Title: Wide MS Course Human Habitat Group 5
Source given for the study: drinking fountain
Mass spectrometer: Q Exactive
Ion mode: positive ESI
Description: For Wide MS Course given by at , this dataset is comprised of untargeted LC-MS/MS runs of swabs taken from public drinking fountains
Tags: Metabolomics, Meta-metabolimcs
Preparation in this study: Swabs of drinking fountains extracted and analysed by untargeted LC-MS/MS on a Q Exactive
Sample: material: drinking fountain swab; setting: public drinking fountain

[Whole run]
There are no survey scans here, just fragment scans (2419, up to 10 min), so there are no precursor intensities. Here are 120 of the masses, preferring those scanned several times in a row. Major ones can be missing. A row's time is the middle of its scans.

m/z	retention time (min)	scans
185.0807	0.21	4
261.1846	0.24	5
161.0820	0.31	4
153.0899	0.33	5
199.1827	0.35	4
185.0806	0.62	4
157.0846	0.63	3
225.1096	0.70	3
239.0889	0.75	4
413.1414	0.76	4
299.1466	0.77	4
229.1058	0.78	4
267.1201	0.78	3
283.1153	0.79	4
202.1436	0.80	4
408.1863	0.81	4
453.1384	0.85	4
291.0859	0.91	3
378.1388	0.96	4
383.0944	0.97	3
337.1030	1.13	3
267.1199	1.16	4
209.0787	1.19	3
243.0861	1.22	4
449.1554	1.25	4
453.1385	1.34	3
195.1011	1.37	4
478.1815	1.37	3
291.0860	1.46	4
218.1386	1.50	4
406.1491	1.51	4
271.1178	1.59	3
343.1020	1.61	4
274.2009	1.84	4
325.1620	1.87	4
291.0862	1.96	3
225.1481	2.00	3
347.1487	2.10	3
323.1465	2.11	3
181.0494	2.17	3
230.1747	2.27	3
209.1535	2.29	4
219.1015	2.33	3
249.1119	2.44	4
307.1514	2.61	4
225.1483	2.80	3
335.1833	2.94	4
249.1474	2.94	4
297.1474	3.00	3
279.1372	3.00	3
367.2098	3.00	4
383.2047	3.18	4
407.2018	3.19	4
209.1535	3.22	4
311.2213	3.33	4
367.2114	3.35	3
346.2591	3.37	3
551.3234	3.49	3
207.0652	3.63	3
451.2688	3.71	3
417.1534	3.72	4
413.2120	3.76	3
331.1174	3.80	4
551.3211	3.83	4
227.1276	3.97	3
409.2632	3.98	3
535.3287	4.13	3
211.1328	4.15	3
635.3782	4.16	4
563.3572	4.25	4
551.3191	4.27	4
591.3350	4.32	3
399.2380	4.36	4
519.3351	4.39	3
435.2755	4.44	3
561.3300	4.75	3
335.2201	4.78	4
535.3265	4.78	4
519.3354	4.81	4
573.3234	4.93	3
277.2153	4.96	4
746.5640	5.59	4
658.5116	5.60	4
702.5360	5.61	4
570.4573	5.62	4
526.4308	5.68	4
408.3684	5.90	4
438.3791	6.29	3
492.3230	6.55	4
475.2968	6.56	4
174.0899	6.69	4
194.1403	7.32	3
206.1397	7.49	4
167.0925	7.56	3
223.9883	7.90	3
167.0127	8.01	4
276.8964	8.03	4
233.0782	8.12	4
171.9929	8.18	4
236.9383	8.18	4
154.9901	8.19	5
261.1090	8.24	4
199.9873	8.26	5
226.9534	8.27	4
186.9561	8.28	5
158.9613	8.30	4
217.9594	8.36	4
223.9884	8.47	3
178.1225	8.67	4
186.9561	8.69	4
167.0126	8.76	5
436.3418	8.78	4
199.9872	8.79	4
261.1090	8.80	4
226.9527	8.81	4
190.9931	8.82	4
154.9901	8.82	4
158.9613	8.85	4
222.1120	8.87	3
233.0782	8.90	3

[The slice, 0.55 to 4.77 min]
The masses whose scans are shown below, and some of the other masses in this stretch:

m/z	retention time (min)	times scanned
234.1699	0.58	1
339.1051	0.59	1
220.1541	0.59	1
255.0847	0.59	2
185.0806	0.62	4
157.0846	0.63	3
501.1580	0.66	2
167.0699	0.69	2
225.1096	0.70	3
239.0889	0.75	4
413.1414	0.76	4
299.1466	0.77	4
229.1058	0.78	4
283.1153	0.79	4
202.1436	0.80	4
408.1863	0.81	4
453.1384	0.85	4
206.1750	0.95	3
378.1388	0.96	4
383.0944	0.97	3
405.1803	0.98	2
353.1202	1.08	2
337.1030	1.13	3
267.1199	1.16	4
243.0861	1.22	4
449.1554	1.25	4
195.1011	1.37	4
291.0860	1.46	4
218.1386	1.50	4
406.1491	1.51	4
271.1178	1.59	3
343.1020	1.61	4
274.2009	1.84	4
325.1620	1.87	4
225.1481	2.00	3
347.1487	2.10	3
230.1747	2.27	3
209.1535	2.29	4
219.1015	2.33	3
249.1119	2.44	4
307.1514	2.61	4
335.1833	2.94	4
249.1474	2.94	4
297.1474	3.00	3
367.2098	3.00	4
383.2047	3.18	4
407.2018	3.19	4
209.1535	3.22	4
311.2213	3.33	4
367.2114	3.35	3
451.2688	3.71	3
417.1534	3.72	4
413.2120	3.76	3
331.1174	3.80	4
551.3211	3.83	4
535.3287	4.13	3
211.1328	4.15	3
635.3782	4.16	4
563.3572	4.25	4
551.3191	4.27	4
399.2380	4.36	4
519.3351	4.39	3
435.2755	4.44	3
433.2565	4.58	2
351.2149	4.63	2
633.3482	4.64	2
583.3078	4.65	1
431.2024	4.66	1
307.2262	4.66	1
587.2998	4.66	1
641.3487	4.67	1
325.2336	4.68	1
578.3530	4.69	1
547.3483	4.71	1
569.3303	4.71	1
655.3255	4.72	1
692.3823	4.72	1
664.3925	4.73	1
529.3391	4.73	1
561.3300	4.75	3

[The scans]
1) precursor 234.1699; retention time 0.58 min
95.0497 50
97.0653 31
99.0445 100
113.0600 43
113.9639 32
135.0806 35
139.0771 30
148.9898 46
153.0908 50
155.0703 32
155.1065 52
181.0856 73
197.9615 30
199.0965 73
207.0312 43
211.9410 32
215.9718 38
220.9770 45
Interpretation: Likely formula C11H20O4 ([M+NH4]+, ion C11H24NO4+). Some main peaks are unassigned, so the spectrum may be mixed.

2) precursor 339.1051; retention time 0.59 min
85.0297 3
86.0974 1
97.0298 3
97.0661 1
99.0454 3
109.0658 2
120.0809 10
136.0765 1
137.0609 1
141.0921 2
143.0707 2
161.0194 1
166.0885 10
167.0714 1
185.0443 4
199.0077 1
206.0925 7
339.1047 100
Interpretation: Small ions: 143.0707 C7H11O3+, 120.0809 C8H10N+.

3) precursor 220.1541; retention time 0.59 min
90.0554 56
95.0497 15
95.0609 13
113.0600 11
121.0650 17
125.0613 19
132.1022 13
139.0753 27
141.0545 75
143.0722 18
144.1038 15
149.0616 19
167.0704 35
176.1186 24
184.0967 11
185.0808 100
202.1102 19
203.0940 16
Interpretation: Ion formula C10H22NO4+; adduct and structure open. This ion alone may not settle the call. Some main peaks are unassigned, so the spectrum may be mixed.

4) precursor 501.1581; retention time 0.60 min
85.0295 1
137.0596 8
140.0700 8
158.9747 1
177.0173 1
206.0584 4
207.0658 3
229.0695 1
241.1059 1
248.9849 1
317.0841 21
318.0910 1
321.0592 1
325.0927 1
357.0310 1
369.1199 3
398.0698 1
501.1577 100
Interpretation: [M+Na]+ of C20H30O13; a weak lead is COc1cc(OC)c(OC2OC(COC3OCC(O)(CO)C3O)C(O)C(O)C2O)c(OC)c1 or something close to it. (p = 0.50).
Peak assignments:
- 501.1577 C20H30NaO13+ precursor
- 369.1199 C17H21O9+
- 325.0927 C15H17O8+
- 321.0592 C13H14NaO8+
- 317.0841 C11H18NaO9+
- 207.0658 C11H11O4+
- 206.0584 C11H10O4+•
- 137.0596 C8H9O2+

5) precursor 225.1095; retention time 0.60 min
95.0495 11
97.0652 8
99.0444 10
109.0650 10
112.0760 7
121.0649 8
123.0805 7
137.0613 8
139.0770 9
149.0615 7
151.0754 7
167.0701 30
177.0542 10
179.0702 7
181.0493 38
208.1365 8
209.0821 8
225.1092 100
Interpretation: Likely formula C10H18O4 ([M+Na]+, ion C10H18NaO4+).

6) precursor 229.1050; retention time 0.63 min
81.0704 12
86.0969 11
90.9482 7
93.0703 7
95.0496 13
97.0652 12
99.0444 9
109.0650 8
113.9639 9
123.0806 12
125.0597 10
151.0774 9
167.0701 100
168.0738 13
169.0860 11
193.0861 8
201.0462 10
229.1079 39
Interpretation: Small ions: 93.0703 C7H9+, 86.0969 C5H12N+.

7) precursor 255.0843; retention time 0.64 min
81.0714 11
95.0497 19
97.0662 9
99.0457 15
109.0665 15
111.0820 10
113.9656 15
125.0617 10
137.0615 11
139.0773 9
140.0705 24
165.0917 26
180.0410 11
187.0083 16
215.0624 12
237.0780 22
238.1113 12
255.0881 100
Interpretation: Small ions: 95.0497 C6H7O+.

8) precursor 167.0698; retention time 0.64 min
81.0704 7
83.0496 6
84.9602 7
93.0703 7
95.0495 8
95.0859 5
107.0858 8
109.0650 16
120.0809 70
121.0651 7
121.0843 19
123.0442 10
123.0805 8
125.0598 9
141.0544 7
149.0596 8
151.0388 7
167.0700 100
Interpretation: Mass differences fit H2O to 149.0596, C2H2O to 125.0598. Small ions: 125.0598 C7H9O2+, 123.0442 C7H7O2+, 121.0651 C8H9O+, 109.0650 C7H9O+, 107.0858 C8H11+, 95.0859 C7H11+, 95.0495 C6H7O+, 93.0703 C7H9+, 83.0496 C5H7O+, 81.0704 C6H9+.

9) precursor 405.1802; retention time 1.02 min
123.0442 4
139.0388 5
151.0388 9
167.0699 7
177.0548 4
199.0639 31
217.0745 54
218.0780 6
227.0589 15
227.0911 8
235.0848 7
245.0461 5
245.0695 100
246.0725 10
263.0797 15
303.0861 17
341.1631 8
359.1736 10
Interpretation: Ranked ion formulas (unconfirmed): C16H29N4O6S+ 0.19. Small ions: 139.0388 C7H7O3+.

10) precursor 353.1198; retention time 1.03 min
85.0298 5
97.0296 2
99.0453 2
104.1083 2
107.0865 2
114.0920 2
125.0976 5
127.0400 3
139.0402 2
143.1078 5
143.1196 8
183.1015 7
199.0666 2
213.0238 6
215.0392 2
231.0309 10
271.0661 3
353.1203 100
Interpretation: Tentative composition C15H22NaO8+. A better scan would help confirm this.

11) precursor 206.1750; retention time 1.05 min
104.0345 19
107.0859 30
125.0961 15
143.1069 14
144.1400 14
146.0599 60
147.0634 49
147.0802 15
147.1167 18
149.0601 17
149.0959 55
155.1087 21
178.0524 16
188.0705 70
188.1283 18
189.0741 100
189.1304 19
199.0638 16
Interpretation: Tentative composition C10H24NO3+. Some main peaks are unassigned, so the spectrum may be mixed.

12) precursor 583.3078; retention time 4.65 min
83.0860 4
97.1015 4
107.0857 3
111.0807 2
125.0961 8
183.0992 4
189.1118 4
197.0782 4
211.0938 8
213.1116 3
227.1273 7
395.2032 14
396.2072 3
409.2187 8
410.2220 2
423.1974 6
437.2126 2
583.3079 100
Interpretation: Tentative composition C28H48NaO11+. (p = 0.57).
Peak assignments:
- 583.3079 C28H48NaO11+ precursor
- 423.1974 C20H32NaO8+
- 409.2187 C20H34NaO7+
- 395.2032 C19H32NaO7+
- 227.1273 C12H19O4+
- 213.1116 C11H17O4+
- 211.0938 C9H16NaO4+
- 197.0782 C8H14NaO4+
- 189.1118 C9H17O4+
- 183.0992 C8H16NaO3+
- 111.0807 C7H11O+
- 107.0857 C8H11+
- 97.1015 C7H13+
- 83.0860 C6H11+

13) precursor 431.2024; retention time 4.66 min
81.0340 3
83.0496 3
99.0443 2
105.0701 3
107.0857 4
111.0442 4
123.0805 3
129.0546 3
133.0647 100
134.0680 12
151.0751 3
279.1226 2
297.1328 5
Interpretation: Ranked ion formulas (unconfirmed): C19H31N2O9+ 0.58. Under C19H31N2O9+: fragments: 297.1328 C15H21O6+, 133.0647 C9H9O+.

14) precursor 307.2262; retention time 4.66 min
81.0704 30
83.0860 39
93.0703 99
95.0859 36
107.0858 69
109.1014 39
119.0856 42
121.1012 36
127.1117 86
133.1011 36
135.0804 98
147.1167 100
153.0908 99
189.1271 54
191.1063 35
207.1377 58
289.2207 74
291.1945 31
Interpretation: Likely formula C19H30O3 ([M+H]+, ion C19H31O3+). (p = 0.80).
Peak assignments:
- 291.1945 C18H27O3+ (loss of CH4)
- 207.1377 C13H19O2+
- 191.1063 C12H15O2+
- 189.1271 C13H17O+
- 147.1167 C11H15+
- 127.1117 C8H15O+
- 119.0856 C9H11+
- 109.1014 C8H13+
- 107.0858 C8H11+
- 95.0859 C7H11+
- 93.0703 C7H9+
- 83.0860 C6H11+
- 81.0704 C6H9+

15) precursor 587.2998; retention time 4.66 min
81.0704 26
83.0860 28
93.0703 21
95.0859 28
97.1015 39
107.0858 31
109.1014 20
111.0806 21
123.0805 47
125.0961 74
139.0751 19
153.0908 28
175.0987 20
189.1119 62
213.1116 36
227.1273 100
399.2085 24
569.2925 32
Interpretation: Ranked ion formulas (unconfirmed): C36H43O7+ 0.80. Under C36H43O7+: assigned ions: 569.2925 C36H41O6+, 227.1273 C12H19O4+, 213.1116 C11H17O4+, 189.1119 C9H17O4+, 139.0751 C8H11O2+, 111.0806 C7H11O+, 109.1014 C8H13+, 107.0858 C8H11+, 97.1015 C7H13+, 95.0859 C7H11+, 93.0703 C7H9+, 83.0860 C6H11+, 81.0704 C6H9+.

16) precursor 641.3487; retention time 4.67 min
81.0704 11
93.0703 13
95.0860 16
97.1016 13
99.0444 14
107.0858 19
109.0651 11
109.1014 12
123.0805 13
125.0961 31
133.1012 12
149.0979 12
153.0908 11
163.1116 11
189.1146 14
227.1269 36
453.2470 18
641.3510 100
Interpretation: Tentative composition C31H54NaO12+.
Peak assignments:
- 641.3510 C31H54NaO12+ precursor
- 227.1269 C12H19O4+
- 163.1116 C11H15O+
- 109.1014 C8H13+
- 109.0651 C7H9O+
- 107.0858 C8H11+
- 99.0444 C5H7O2+
- 97.1016 C7H13+
- 95.0860 C7H11+
- 93.0703 C7H9+
- 81.0704 C6H9+

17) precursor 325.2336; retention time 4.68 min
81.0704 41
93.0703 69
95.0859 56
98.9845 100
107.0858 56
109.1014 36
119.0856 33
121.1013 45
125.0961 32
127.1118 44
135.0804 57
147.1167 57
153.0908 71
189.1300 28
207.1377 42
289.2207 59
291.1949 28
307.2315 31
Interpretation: Small ions: 127.1118 C8H15O+, 119.0856 C9H11+, 109.1014 C8H13+, 107.0858 C8H11+, 95.0859 C7H11+, 93.0703 C7H9+, 81.0704 C6H9+.

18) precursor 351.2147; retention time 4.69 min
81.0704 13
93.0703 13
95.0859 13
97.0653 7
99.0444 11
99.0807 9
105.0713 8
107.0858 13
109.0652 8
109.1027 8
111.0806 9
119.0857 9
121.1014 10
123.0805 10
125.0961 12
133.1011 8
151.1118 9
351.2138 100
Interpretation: Tentative composition C18H32NaO5+. (p = 0.58).
Peak assignments:
- 351.2138 C18H32NaO5+ precursor
- 151.1118 C10H15O+
- 119.0857 C9H11+
- 111.0806 C7H11O+
- 109.0652 C7H9O+
- 107.0858 C8H11+
- 99.0807 C6H11O+
- 99.0444 C5H7O2+
- 97.0653 C6H9O+
- 95.0859 C7H11+
- 93.0703 C7H9+
- 81.0704 C6H9+

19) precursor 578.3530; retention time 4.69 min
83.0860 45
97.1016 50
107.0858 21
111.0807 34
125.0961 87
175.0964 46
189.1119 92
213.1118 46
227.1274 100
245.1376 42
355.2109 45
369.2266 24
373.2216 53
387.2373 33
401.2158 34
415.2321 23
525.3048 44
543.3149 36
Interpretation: Tentative composition C28H52NO11+.
Peak assignments:
- 543.3149 C28H47O10+ (loss of H2O + NH3)
- 525.3048 C28H45O9+ (loss of 2 H2O + NH3)
- 415.2321 C21H35O8+
- 401.2158 C20H33O8+
- 387.2373 C20H35O7+
- 373.2216 C19H33O7+
- 369.2266 C20H33O6+
- 355.2109 C19H31O6+
- 245.1376 C12H21O5+
- 227.1274 C12H19O4+
- 213.1118 C11H17O4+
- 189.1119 C9H17O4+
- 175.0964 C8H15O4+
- 111.0807 C7H11O+
- 107.0858 C8H11+
- 97.1016 C7H13+
- 83.0860 C6H11+

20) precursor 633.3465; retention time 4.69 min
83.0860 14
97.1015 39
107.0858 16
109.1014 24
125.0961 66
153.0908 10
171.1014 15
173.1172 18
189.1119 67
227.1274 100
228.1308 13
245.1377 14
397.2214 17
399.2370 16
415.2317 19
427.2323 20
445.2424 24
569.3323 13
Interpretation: Tentative composition C31H53O13+. This ion alone may not settle the call. (p = 0.53).
Peak assignments:
- 569.3323 C30H49O10+ (loss of CH2O2 + H2O)
- 445.2424 C22H37O9+
- 427.2323 C22H35O8+
- 415.2317 C21H35O8+
- 399.2370 C21H35O7+
- 397.2214 C21H33O7+
- 245.1377 C12H21O5+
- 227.1274 C12H19O4+
- 189.1119 C9H17O4+
- 173.1172 C9H17O3+
- 171.1014 C9H15O3+
- 109.1014 C8H13+
- 107.0858 C8H11+
- 97.1015 C7H13+
- 83.0860 C6H11+

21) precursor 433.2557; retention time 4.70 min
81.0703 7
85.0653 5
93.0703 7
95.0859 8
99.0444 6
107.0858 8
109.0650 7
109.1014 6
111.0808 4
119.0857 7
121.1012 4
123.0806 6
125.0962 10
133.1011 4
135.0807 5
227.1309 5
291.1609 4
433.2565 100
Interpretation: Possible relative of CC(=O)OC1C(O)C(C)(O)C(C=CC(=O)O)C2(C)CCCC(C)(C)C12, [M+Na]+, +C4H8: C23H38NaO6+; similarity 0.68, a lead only. Small ions: 119.0857 C9H11+, 111.0808 C7H11O+, 109.1014 C8H13+, 109.0650 C7H9O+, 107.0858 C8H11+, 99.0444 C5H7O2+, 95.0859 C7H11+, 93.0703 C7H9+, 85.0653 C5H9O+, 81.0703 C6H9+.

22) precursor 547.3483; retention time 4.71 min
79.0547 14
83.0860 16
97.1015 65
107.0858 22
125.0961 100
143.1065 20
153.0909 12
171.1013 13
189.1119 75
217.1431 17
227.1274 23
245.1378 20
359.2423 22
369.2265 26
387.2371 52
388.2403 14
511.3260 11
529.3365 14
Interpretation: Likely formula C28H50O10 ([M+H]+, ion C28H51O10+). (p = 0.85).
Peak assignments:
- 529.3365 C28H49O9+ (loss of H2O)
- 511.3260 C28H47O8+ (loss of 2 H2O)
- 387.2371 C20H35O7+
- 369.2265 C20H33O6+
- 359.2423 C19H35O6+
- 245.1378 C12H21O5+
- 227.1274 C12H19O4+
- 217.1431 C11H21O4+
- 189.1119 C9H17O4+
- 171.1013 C9H15O3+
- 143.1065 C8H15O2+
- 107.0858 C8H11+
- 97.1015 C7H13+
- 83.0860 C6H11+
- 79.0547 C6H7+

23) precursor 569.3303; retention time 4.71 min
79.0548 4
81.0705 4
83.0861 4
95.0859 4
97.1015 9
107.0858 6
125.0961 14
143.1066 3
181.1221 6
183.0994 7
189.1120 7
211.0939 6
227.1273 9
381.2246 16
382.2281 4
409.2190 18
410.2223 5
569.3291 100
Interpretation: Elutes with scan 22, and together they fit one molecule, C28H50O10, as [M+H]+ there and [M+Na]+ here. So this ion is probably C28H50NaO10+.
Peak assignments:
- 569.3291 C28H50NaO10+ precursor
- 409.2190 C20H34NaO7+
- 381.2246 C19H34NaO6+
- 227.1273 C12H19O4+
- 211.0939 C9H16NaO4+
- 189.1120 C9H17O4+
- 183.0994 C8H16NaO3+
- 181.1221 C11H17O2+
- 143.1066 C8H15O2+
- 107.0858 C8H11+
- 97.1015 C7H13+
- 95.0859 C7H11+
- 83.0861 C6H11+
- 81.0705 C6H9+
- 79.0548 C6H7+

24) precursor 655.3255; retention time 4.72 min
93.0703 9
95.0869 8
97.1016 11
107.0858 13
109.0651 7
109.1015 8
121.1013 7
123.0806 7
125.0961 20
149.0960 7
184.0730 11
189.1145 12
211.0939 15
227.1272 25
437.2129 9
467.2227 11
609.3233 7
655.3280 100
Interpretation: Small ions: 109.1015 C8H13+, 109.0651 C7H9O+, 107.0858 C8H11+, 97.1016 C7H13+, 93.0703 C7H9+.

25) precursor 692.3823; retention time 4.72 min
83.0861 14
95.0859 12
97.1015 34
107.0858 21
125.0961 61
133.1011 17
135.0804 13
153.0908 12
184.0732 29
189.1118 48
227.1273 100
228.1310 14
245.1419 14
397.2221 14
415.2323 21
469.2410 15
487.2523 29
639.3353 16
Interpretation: Likely formula C33H54O14 ([M+NH4]+, ion C33H58NO14+). A better scan would help confirm this. (p = 0.73).
Peak assignments:
- 639.3353 C33H51O12+ (loss of 2 H2O + NH3)
- 487.2523 C24H39O10+
- 415.2323 C21H35O8+
- 397.2221 C21H33O7+
- 245.1419 C15H19NO2+•
- 227.1273 C12H19O4+
- 189.1118 C9H17O4+
- 107.0858 C8H11+
- 97.1015 C7H13+
- 95.0859 C7H11+
- 83.0861 C6H11+

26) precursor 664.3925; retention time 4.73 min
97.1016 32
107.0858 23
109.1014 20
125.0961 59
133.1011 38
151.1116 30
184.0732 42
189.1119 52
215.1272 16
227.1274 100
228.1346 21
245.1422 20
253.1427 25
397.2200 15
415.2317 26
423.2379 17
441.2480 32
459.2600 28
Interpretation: Small ions: 151.1116 C10H15O+, 109.1014 C8H13+, 107.0858 C8H11+, 97.1016 C7H13+.

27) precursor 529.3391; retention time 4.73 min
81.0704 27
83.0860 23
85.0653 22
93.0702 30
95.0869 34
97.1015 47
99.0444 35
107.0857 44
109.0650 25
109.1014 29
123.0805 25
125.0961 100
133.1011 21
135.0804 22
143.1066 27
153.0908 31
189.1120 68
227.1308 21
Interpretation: Comes out with scan 22, and together they fit one molecule, C28H50O10, as [M+H]+ there and [M+H-H2O]+ here. The ion is then C28H49O9+.
Peak assignments:
- 189.1120 C9H17O4+
- 143.1066 C8H15O2+
- 109.1014 C8H13+
- 109.0650 C7H9O+
- 107.0857 C8H11+
- 99.0444 C5H7O2+
- 97.1015 C7H13+
- 93.0702 C7H9+
- 85.0653 C5H9O+
- 83.0860 C6H11+
- 81.0704 C6H9+

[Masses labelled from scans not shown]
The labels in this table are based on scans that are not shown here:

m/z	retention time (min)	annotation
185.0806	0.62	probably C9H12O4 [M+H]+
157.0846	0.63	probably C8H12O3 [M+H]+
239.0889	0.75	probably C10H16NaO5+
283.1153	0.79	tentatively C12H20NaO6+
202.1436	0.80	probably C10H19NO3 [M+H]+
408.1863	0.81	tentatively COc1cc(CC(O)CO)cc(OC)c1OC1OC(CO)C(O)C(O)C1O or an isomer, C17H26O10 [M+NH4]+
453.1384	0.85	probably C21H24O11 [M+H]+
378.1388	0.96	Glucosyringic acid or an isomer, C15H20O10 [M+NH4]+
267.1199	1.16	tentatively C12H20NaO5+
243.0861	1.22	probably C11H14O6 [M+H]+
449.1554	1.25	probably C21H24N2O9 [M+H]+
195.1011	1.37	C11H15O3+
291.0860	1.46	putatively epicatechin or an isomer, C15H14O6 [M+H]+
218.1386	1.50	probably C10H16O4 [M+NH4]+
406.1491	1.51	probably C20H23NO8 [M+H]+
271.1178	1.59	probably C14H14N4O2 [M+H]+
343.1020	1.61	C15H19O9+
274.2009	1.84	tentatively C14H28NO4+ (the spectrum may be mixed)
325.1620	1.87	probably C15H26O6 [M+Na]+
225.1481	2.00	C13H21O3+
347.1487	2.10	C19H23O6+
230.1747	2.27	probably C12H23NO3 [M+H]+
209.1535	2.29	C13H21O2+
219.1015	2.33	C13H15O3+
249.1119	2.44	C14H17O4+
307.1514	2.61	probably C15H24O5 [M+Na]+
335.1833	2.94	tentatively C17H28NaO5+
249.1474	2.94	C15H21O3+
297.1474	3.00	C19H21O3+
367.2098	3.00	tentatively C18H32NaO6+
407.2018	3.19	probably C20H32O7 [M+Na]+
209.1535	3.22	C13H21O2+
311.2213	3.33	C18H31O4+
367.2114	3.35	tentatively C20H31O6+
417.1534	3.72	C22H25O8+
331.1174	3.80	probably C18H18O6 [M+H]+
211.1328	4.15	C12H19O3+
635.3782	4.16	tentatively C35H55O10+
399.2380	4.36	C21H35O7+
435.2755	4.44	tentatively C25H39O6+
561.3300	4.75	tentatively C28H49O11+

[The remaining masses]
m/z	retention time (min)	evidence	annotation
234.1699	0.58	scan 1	probably C11H20O4 [M+NH4]+ (the spectrum may be mixed)
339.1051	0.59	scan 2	unassigned
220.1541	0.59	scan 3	probably C10H22NO4+ (the spectrum may be mixed)
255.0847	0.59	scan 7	unassigned
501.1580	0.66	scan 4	tentatively COc1cc(OC)c(OC2OC(COC3OCC(O)(CO)C3O)C(O)C(O)C2O)c(OC)c1 or an isomer, C20H30O13 [M+Na]+
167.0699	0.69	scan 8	unassigned
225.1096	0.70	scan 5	probably C10H18O4 [M+Na]+
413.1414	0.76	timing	probably [M+Na]+ of the molecule that gives 408.1863 (tentatively COc1cc(CC(O)CO)cc(OC)c1OC1OC(CO)C(O)C(O)C1O or an isomer)
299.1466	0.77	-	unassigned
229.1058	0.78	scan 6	unassigned
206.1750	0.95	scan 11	tentatively C10H24NO3+ (the spectrum may be mixed)
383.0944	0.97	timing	probably [M+Na]+ of the molecule that gives 378.1388 (Glucosyringic acid or an isomer)
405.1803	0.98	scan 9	unassigned
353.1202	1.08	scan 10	tentatively C15H22NaO8+
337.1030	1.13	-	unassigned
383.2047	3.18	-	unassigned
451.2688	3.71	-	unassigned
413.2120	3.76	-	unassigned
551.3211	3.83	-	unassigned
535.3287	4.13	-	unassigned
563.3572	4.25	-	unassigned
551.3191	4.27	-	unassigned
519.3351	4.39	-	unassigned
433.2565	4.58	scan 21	unassigned
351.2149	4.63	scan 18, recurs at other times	tentatively C18H32NaO5+ (perhaps background, or a peak's tail)
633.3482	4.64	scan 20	tentatively C31H53O13+
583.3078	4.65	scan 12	tentatively C28H48NaO11+
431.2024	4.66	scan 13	unassigned
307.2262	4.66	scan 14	probably C19H30O3 [M+H]+
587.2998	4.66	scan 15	unassigned
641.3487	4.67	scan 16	tentatively C31H54NaO12+
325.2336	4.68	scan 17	unassigned
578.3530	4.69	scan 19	tentatively C28H52NO11+
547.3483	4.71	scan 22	probably C28H50O10 [M+H]+
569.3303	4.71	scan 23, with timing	probably [M+Na]+ of the molecule that gives 547.3483 (C28H50O10)
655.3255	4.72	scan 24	unassigned
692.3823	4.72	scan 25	probably C33H54O14 [M+NH4]+
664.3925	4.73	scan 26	unassigned
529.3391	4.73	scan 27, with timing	probably [M+H-H2O]+ of the molecule that gives 547.3483 (C28H50O10)

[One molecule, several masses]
- At 0.81 min, 2 masses probably come from one molecule, tentatively COc1cc(CC(O)CO)cc(OC)c1OC1OC(CO)C(O)C(O)C1O or an isomer (C17H26O10): 408.1863 [M+NH4]+ and 413.1414 [M+Na]+.
- At 0.96 min, 2 masses probably come from one molecule, Glucosyringic acid or an isomer (C15H20O10): 378.1388 [M+NH4]+ and 383.0944 [M+Na]+.
- At 4.71 min, 3 masses probably come from one molecule, C28H50O10: 547.3483 [M+H]+, 569.3303 [M+Na]+ and 529.3391 [M+H-H2O]+.